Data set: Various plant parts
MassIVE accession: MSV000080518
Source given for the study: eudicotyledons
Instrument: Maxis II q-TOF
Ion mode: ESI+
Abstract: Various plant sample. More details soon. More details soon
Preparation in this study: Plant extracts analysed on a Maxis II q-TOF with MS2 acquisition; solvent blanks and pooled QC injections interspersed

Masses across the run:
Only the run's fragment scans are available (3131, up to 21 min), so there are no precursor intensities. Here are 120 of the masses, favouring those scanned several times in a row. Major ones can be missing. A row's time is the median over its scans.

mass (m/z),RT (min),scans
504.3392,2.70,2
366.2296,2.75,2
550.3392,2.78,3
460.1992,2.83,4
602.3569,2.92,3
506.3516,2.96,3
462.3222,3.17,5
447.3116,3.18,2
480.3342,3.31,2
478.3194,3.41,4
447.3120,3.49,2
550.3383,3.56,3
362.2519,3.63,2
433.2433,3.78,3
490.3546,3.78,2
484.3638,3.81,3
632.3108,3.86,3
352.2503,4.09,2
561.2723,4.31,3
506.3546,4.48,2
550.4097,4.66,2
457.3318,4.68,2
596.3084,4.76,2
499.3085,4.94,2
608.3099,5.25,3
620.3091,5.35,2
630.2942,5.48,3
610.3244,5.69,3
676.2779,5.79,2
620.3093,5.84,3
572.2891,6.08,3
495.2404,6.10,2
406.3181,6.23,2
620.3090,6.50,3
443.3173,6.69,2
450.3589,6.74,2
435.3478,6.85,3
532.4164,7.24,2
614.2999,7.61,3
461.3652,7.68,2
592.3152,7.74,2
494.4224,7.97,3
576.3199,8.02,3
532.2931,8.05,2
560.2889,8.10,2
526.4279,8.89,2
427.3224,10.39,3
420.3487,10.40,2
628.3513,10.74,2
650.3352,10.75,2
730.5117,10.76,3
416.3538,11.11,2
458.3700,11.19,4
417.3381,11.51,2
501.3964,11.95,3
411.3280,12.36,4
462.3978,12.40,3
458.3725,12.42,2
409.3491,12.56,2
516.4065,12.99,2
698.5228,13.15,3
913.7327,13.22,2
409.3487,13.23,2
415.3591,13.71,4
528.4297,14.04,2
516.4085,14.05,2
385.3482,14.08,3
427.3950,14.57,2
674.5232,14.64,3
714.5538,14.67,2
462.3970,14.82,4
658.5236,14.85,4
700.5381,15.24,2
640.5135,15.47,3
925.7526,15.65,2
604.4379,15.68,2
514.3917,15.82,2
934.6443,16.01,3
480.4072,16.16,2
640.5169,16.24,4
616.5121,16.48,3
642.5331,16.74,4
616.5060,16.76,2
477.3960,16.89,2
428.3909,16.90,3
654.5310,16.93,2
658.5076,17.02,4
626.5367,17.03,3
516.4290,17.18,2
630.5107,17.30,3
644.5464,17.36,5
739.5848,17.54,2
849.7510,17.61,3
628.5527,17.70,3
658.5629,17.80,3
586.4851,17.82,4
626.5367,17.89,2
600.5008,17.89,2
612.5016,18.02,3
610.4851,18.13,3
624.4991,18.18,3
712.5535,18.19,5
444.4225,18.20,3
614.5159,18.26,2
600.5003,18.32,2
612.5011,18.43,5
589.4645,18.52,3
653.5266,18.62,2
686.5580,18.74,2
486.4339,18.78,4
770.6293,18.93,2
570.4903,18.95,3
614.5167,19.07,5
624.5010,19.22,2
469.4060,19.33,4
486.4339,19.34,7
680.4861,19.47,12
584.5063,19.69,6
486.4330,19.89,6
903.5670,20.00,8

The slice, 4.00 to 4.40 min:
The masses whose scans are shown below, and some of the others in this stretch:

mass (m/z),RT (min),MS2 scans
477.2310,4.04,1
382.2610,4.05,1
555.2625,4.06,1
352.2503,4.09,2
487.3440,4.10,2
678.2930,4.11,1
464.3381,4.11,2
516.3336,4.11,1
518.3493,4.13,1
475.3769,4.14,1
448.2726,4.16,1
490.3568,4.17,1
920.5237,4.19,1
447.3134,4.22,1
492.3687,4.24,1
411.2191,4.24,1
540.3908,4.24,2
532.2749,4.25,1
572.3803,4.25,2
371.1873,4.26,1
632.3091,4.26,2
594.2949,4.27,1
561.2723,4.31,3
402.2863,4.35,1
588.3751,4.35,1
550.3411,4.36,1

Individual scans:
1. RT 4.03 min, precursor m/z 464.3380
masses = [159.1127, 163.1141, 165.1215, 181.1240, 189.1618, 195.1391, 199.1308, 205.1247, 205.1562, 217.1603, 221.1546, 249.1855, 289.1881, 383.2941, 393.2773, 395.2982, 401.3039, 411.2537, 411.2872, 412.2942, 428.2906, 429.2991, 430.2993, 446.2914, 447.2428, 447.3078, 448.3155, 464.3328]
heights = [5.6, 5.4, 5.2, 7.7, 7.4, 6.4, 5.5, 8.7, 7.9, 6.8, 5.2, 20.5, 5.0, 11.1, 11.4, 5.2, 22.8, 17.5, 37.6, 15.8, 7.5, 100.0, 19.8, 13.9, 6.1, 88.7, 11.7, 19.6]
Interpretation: Likely formula C27H42O5 ([M+NH4]+, ion C27H46NO5+). (p = 0.85).
Assigned peaks:
- 221.1546 C14H21O2+
- 249.1855 C16H25O2+
- 383.2941 C26H39O2+
- 393.2773 C27H37O2+
- 401.3039 C26H41O3+
- 411.2872 C27H39O3+
- 429.2991 C27H41O4+
- 447.3078 C27H43O5+
- 448.3155 C27H44O5+•
- 464.3328 C27H46NO5+ precursor

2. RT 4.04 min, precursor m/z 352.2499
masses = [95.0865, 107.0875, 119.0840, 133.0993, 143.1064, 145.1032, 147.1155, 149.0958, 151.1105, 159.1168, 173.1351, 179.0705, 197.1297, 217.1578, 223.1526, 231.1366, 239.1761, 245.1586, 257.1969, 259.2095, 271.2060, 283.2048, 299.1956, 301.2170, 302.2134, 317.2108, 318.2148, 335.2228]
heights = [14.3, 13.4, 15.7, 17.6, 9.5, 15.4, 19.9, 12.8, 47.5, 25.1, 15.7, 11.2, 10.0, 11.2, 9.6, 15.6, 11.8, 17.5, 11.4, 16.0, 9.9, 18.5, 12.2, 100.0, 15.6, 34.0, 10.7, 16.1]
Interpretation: Likely formula C20H30O4 ([M+NH4]+, ion C20H34NO4+).

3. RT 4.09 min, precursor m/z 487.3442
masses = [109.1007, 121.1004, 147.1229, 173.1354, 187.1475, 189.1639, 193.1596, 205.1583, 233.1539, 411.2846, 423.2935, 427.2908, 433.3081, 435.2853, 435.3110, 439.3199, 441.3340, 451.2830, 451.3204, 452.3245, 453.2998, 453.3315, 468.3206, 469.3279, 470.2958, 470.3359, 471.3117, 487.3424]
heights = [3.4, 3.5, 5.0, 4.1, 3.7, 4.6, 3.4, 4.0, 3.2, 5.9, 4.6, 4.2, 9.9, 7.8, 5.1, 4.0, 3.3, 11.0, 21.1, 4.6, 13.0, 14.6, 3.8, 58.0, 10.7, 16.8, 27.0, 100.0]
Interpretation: The ion is C30H47O5+.

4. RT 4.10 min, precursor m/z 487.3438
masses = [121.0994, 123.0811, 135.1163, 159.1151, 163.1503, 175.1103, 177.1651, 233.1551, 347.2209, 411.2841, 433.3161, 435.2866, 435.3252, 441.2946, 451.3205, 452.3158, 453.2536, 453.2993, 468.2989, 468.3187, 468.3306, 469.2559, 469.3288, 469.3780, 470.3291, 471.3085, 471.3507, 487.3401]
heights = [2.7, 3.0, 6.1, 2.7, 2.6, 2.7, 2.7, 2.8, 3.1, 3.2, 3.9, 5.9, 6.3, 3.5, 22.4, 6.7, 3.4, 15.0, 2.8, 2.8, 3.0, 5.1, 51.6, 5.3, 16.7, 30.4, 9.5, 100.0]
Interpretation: The ion is C30H47O5+. (p = 1.00).
Possible structures for C30H46O5 [M+H]+ (probability):
- 0.24 Quillaic acid, CC1(C)CCC2(C(=O)O)C(O)CC3(C)C(=CCC4C5(C)CCC(O)C(C)(C=O)C5CCC43C)C2C1
- 0.76 other
Assigned peaks:
- 123.0811 C8H11O+
- 347.2209 C21H31O4+
- 451.3205 C30H43O3+
- 453.2993 C29H41O4+
- 469.3288 C30H45O4+
- 471.3085 C29H43O5+
- 487.3401 C30H47O5+ precursor

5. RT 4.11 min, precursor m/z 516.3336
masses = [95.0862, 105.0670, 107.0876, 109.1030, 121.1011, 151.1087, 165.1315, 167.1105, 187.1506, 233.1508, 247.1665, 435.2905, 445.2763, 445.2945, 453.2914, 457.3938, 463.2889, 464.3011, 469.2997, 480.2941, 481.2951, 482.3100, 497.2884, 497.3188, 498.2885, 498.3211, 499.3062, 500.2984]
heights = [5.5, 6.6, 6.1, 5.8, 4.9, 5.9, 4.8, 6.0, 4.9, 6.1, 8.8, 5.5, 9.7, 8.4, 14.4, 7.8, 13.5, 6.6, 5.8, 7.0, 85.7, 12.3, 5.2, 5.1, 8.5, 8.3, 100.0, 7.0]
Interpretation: Likely formula C30H42O6 ([M+NH4]+, ion C30H46NO6+). (p = 0.78).
Assigned peaks:
- 95.0862 C7H11+
- 435.2905 C29H39O3+
- 445.2763 C30H37O3+
- 445.2945 C27H41O5+
- 464.3011 C26H42NO6+
- 481.2951 C30H41O5+
- 498.3211 C30H44NO5+
- 499.3062 C30H43O6+
- 500.2984 C29H42NO6+

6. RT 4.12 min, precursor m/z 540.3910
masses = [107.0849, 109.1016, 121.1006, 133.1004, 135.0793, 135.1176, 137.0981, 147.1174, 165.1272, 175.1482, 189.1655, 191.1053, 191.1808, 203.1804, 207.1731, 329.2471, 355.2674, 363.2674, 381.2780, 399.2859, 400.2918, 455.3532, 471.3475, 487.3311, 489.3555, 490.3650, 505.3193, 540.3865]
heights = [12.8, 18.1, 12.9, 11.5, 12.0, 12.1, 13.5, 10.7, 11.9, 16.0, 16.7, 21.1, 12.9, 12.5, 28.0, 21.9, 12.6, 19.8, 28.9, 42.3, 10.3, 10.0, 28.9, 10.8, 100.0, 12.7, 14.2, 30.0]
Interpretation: Likely formula C30H50O7 ([M+NH4]+, ion C30H54NO7+).

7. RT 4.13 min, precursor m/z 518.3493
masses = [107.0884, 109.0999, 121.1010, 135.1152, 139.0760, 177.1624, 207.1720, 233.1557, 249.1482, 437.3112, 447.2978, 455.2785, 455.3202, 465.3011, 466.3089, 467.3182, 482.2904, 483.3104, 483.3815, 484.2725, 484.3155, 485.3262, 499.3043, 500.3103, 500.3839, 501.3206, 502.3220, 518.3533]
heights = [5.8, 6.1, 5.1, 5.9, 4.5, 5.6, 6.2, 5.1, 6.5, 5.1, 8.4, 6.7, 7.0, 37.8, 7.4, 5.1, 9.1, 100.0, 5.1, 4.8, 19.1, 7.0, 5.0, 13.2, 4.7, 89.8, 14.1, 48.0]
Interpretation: Likely formula C30H44O6 ([M+NH4]+, ion C30H48NO6+). (p = 0.92).
Assigned peaks:
- 139.0760 C8H11O2+
- 249.1482 C15H21O3+
- 455.2785 C28H39O5+
- 465.3011 C30H41O4+
- 483.3104 C30H43O5+
- 500.3103 C30H44O6+•
- 501.3206 C30H45O6+
- 518.3533 C30H48NO6+ precursor

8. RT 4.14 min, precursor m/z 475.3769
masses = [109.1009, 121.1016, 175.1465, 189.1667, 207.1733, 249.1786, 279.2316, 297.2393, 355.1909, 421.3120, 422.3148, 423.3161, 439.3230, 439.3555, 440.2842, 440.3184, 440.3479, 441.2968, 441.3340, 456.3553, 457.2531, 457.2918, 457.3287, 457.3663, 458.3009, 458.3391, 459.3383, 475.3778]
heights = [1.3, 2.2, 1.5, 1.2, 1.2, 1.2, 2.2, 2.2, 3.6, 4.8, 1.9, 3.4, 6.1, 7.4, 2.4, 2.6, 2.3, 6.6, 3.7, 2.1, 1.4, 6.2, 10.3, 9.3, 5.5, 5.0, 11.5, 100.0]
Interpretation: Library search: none. No formula scored well. Mass differences fit H2O to 457.3663, 2 H2O to 439.3555. Fragments with one fitting formula: 109.1009 C8H13+.

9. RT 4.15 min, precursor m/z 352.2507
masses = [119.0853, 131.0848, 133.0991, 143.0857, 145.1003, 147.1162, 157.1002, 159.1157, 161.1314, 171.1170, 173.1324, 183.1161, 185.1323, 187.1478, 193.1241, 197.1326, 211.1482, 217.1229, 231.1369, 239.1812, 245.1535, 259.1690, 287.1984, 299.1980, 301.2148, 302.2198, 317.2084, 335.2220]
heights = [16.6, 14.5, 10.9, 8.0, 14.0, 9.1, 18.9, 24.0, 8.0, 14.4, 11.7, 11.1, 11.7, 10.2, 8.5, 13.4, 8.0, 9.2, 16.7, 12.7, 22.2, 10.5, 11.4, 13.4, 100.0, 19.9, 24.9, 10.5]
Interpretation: The ion is C20H34NO4+.

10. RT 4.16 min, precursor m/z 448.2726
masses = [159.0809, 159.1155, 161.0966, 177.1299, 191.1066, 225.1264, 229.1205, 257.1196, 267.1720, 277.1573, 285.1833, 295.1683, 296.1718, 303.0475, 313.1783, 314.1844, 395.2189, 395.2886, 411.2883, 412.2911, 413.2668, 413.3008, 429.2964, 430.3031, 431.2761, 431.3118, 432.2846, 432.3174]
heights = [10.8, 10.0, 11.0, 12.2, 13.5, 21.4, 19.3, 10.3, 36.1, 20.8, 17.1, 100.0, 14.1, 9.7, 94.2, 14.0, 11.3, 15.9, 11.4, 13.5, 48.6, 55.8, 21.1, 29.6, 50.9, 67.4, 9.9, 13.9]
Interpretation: Best ion formula, uncertain: C25H38NO6+. Much of the strong signal is not assigned to this ion.

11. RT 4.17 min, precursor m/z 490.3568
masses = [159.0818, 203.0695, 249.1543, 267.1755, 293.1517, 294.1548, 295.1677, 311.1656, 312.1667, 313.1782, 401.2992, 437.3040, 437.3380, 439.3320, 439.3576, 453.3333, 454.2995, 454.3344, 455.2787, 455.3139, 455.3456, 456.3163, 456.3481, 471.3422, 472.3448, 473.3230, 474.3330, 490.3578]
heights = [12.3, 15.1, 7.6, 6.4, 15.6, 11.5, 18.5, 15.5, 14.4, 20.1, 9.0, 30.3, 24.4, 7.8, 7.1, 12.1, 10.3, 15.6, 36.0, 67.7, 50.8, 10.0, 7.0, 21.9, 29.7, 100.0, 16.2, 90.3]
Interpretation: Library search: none. No formula scored well. Mass differences fit H2O to 472.3448, 2 H2O to 454.3344.

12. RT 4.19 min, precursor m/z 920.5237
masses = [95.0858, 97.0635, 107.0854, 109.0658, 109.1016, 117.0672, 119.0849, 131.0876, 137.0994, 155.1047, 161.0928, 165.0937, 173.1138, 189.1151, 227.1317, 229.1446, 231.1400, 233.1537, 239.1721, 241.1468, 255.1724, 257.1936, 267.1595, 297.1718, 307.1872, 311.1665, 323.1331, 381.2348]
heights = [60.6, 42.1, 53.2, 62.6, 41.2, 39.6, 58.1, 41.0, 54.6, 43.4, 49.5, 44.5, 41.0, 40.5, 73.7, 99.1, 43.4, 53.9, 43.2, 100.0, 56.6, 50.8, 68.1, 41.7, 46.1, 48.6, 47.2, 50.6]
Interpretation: Best ion formula, uncertain: C45H78NO18+. A better scan would help confirm this. (p = 0.76).
Assigned peaks:
- 95.0858 C7H11+
- 107.0854 C8H11+
- 109.0658 C7H9O+
- 109.1016 C8H13+
- 119.0849 C9H11+
- 189.1151 C12H15NO+•
- 227.1317 C15H17NO+•
- 229.1446 C12H21O4+
- 233.1537 C15H21O2+
- 241.1468 C16H19NO+•
- 267.1595 C15H23O4+
- 297.1718 C19H23NO2+•
- 311.1665 C23H21N+•
- 323.1331 C13H23O9+

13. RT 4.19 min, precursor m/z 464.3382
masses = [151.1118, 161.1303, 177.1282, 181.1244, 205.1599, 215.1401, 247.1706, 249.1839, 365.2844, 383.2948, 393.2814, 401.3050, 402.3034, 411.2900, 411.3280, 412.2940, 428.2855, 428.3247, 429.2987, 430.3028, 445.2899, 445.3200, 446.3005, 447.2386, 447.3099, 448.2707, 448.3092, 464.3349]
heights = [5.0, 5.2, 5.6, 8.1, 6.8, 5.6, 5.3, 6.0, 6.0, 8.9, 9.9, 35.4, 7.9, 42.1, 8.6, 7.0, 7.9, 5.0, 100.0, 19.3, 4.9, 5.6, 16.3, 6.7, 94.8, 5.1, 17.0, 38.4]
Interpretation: Likely formula C27H42O5 ([M+NH4]+, ion C27H46NO5+). (p = 0.92).
Possible structures for C27H42O5 [M+NH4]+ (probability):
- 0.11 CC(CCC(=O)O)C1CCC2(C)C3C(=O)CC4C(C)(C)C(O)CCC4(C)C3C(=O)CC12C
- 0.89 other
Assigned peaks:
- 151.1118 C10H15O+
- 177.1282 C12H17O+
- 205.1599 C14H21O+
- 247.1706 C16H23O2+
- 249.1839 C16H25O2+
- 365.2844 C26H37O+
- 383.2948 C26H39O2+
- 401.3050 C26H41O3+
- 411.2900 C27H39O3+
- 429.2987 C27H41O4+
- 446.3005 C27H42O5+•
- 447.3099 C27H43O5+
- 464.3349 C27H46NO5+ precursor

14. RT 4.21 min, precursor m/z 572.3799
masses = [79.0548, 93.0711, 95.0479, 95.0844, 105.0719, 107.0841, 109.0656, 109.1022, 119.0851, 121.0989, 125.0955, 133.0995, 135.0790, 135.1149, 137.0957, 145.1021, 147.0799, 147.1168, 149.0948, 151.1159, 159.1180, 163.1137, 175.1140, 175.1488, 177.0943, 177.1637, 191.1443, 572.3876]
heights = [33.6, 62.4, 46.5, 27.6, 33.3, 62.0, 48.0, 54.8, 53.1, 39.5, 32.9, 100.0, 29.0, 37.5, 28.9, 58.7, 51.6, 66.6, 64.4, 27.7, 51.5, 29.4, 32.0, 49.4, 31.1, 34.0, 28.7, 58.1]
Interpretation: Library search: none. No formula scored well. Fragments with one fitting formula: 147.1168 C11H15+, 145.1021 C11H13+, 119.0851 C9H11+, 109.0656 C7H9O+, 79.0548 C6H7+.

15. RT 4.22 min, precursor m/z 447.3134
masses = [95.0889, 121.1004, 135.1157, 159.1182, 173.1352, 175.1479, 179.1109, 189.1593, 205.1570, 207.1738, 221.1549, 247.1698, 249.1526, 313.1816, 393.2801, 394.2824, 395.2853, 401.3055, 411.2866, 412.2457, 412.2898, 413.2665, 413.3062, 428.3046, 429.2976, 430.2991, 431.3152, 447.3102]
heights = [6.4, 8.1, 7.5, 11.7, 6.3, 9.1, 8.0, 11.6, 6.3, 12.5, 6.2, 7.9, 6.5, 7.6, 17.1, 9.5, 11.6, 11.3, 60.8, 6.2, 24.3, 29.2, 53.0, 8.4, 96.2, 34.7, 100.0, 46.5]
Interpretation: Best ion formula, uncertain: C27H43O5+. Another ion of the same compound would help confirm this.

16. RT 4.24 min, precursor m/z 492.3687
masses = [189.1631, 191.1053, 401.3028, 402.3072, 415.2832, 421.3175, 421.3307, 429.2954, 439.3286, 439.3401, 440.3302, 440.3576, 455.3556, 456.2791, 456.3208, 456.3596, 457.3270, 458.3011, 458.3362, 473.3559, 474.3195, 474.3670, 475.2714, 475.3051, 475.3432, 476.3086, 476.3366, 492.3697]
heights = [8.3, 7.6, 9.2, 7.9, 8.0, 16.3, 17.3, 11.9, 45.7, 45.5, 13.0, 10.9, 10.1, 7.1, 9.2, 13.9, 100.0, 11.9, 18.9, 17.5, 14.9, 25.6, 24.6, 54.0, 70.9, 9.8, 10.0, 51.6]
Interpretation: Best ion formula, uncertain: C29H50NO5+. A better scan would help confirm this.

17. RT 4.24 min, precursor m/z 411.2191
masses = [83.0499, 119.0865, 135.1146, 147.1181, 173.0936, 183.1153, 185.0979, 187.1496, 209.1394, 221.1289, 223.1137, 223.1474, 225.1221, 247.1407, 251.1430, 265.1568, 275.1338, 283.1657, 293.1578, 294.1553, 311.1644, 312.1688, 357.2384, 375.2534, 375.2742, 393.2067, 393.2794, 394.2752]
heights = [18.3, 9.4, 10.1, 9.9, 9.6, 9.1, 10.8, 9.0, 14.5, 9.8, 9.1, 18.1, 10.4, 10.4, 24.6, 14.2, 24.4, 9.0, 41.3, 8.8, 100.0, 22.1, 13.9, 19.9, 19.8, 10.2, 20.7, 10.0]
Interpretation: Best ion formula, uncertain: C25H31O5+.

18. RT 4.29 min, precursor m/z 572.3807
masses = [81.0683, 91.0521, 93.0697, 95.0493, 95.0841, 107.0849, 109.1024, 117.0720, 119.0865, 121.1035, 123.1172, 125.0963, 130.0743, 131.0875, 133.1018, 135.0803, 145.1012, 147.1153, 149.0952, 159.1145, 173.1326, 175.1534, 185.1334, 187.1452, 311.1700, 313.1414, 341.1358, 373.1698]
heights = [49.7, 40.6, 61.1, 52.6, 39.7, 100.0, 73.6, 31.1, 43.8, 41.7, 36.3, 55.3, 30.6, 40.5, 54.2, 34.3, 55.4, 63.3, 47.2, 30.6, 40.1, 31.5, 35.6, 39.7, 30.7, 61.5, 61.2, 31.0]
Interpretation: Best ion formula, uncertain: C30H54NO9+. A better scan would help confirm this.

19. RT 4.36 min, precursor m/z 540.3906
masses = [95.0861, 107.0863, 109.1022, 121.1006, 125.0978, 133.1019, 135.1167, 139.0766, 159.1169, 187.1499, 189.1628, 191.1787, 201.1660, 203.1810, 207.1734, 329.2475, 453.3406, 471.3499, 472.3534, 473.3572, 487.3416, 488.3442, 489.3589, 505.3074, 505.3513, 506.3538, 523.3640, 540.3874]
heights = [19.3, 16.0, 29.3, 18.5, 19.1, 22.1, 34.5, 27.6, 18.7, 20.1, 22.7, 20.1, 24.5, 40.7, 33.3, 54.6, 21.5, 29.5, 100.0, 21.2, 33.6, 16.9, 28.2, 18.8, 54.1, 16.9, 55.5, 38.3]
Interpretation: Likely formula C30H50O7 ([M+NH4]+, ion C30H54NO7+).

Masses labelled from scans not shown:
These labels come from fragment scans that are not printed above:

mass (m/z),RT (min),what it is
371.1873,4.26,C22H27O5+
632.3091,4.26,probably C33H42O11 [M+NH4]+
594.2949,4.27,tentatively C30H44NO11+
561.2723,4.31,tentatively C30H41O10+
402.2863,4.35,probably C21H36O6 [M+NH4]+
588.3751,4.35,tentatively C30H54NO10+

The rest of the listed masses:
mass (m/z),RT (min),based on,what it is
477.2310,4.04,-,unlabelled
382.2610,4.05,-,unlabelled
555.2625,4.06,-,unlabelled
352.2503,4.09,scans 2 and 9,probably C20H30O4 [M+NH4]+
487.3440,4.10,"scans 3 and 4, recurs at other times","probably C30H47O5+ (perhaps background, or a peak's tail)"
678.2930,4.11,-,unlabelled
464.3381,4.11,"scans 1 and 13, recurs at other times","probably C27H42O5 [M+NH4]+ (perhaps background, or a peak's tail)"
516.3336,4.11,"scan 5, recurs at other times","probably C30H42O6 [M+NH4]+ (perhaps background, or a peak's tail)"
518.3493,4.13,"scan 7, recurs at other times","probably C30H44O6 [M+NH4]+ (perhaps background, or a peak's tail)"
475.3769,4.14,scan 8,unlabelled
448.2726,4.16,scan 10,tentatively C25H38NO6+ (the spectrum may be mixed)
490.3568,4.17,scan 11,unlabelled
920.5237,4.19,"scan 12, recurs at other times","tentatively C45H78NO18+ (perhaps background, or a peak's tail)"
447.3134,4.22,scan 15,tentatively C27H43O5+
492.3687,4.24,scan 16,tentatively C29H50NO5+
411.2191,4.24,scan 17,tentatively C25H31O5+
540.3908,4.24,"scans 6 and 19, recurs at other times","probably C30H50O7 [M+NH4]+ (perhaps background, or a peak's tail)"
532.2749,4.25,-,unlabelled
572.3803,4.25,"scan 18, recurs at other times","tentatively C30H54NO9+ (perhaps background, or a peak's tail)"
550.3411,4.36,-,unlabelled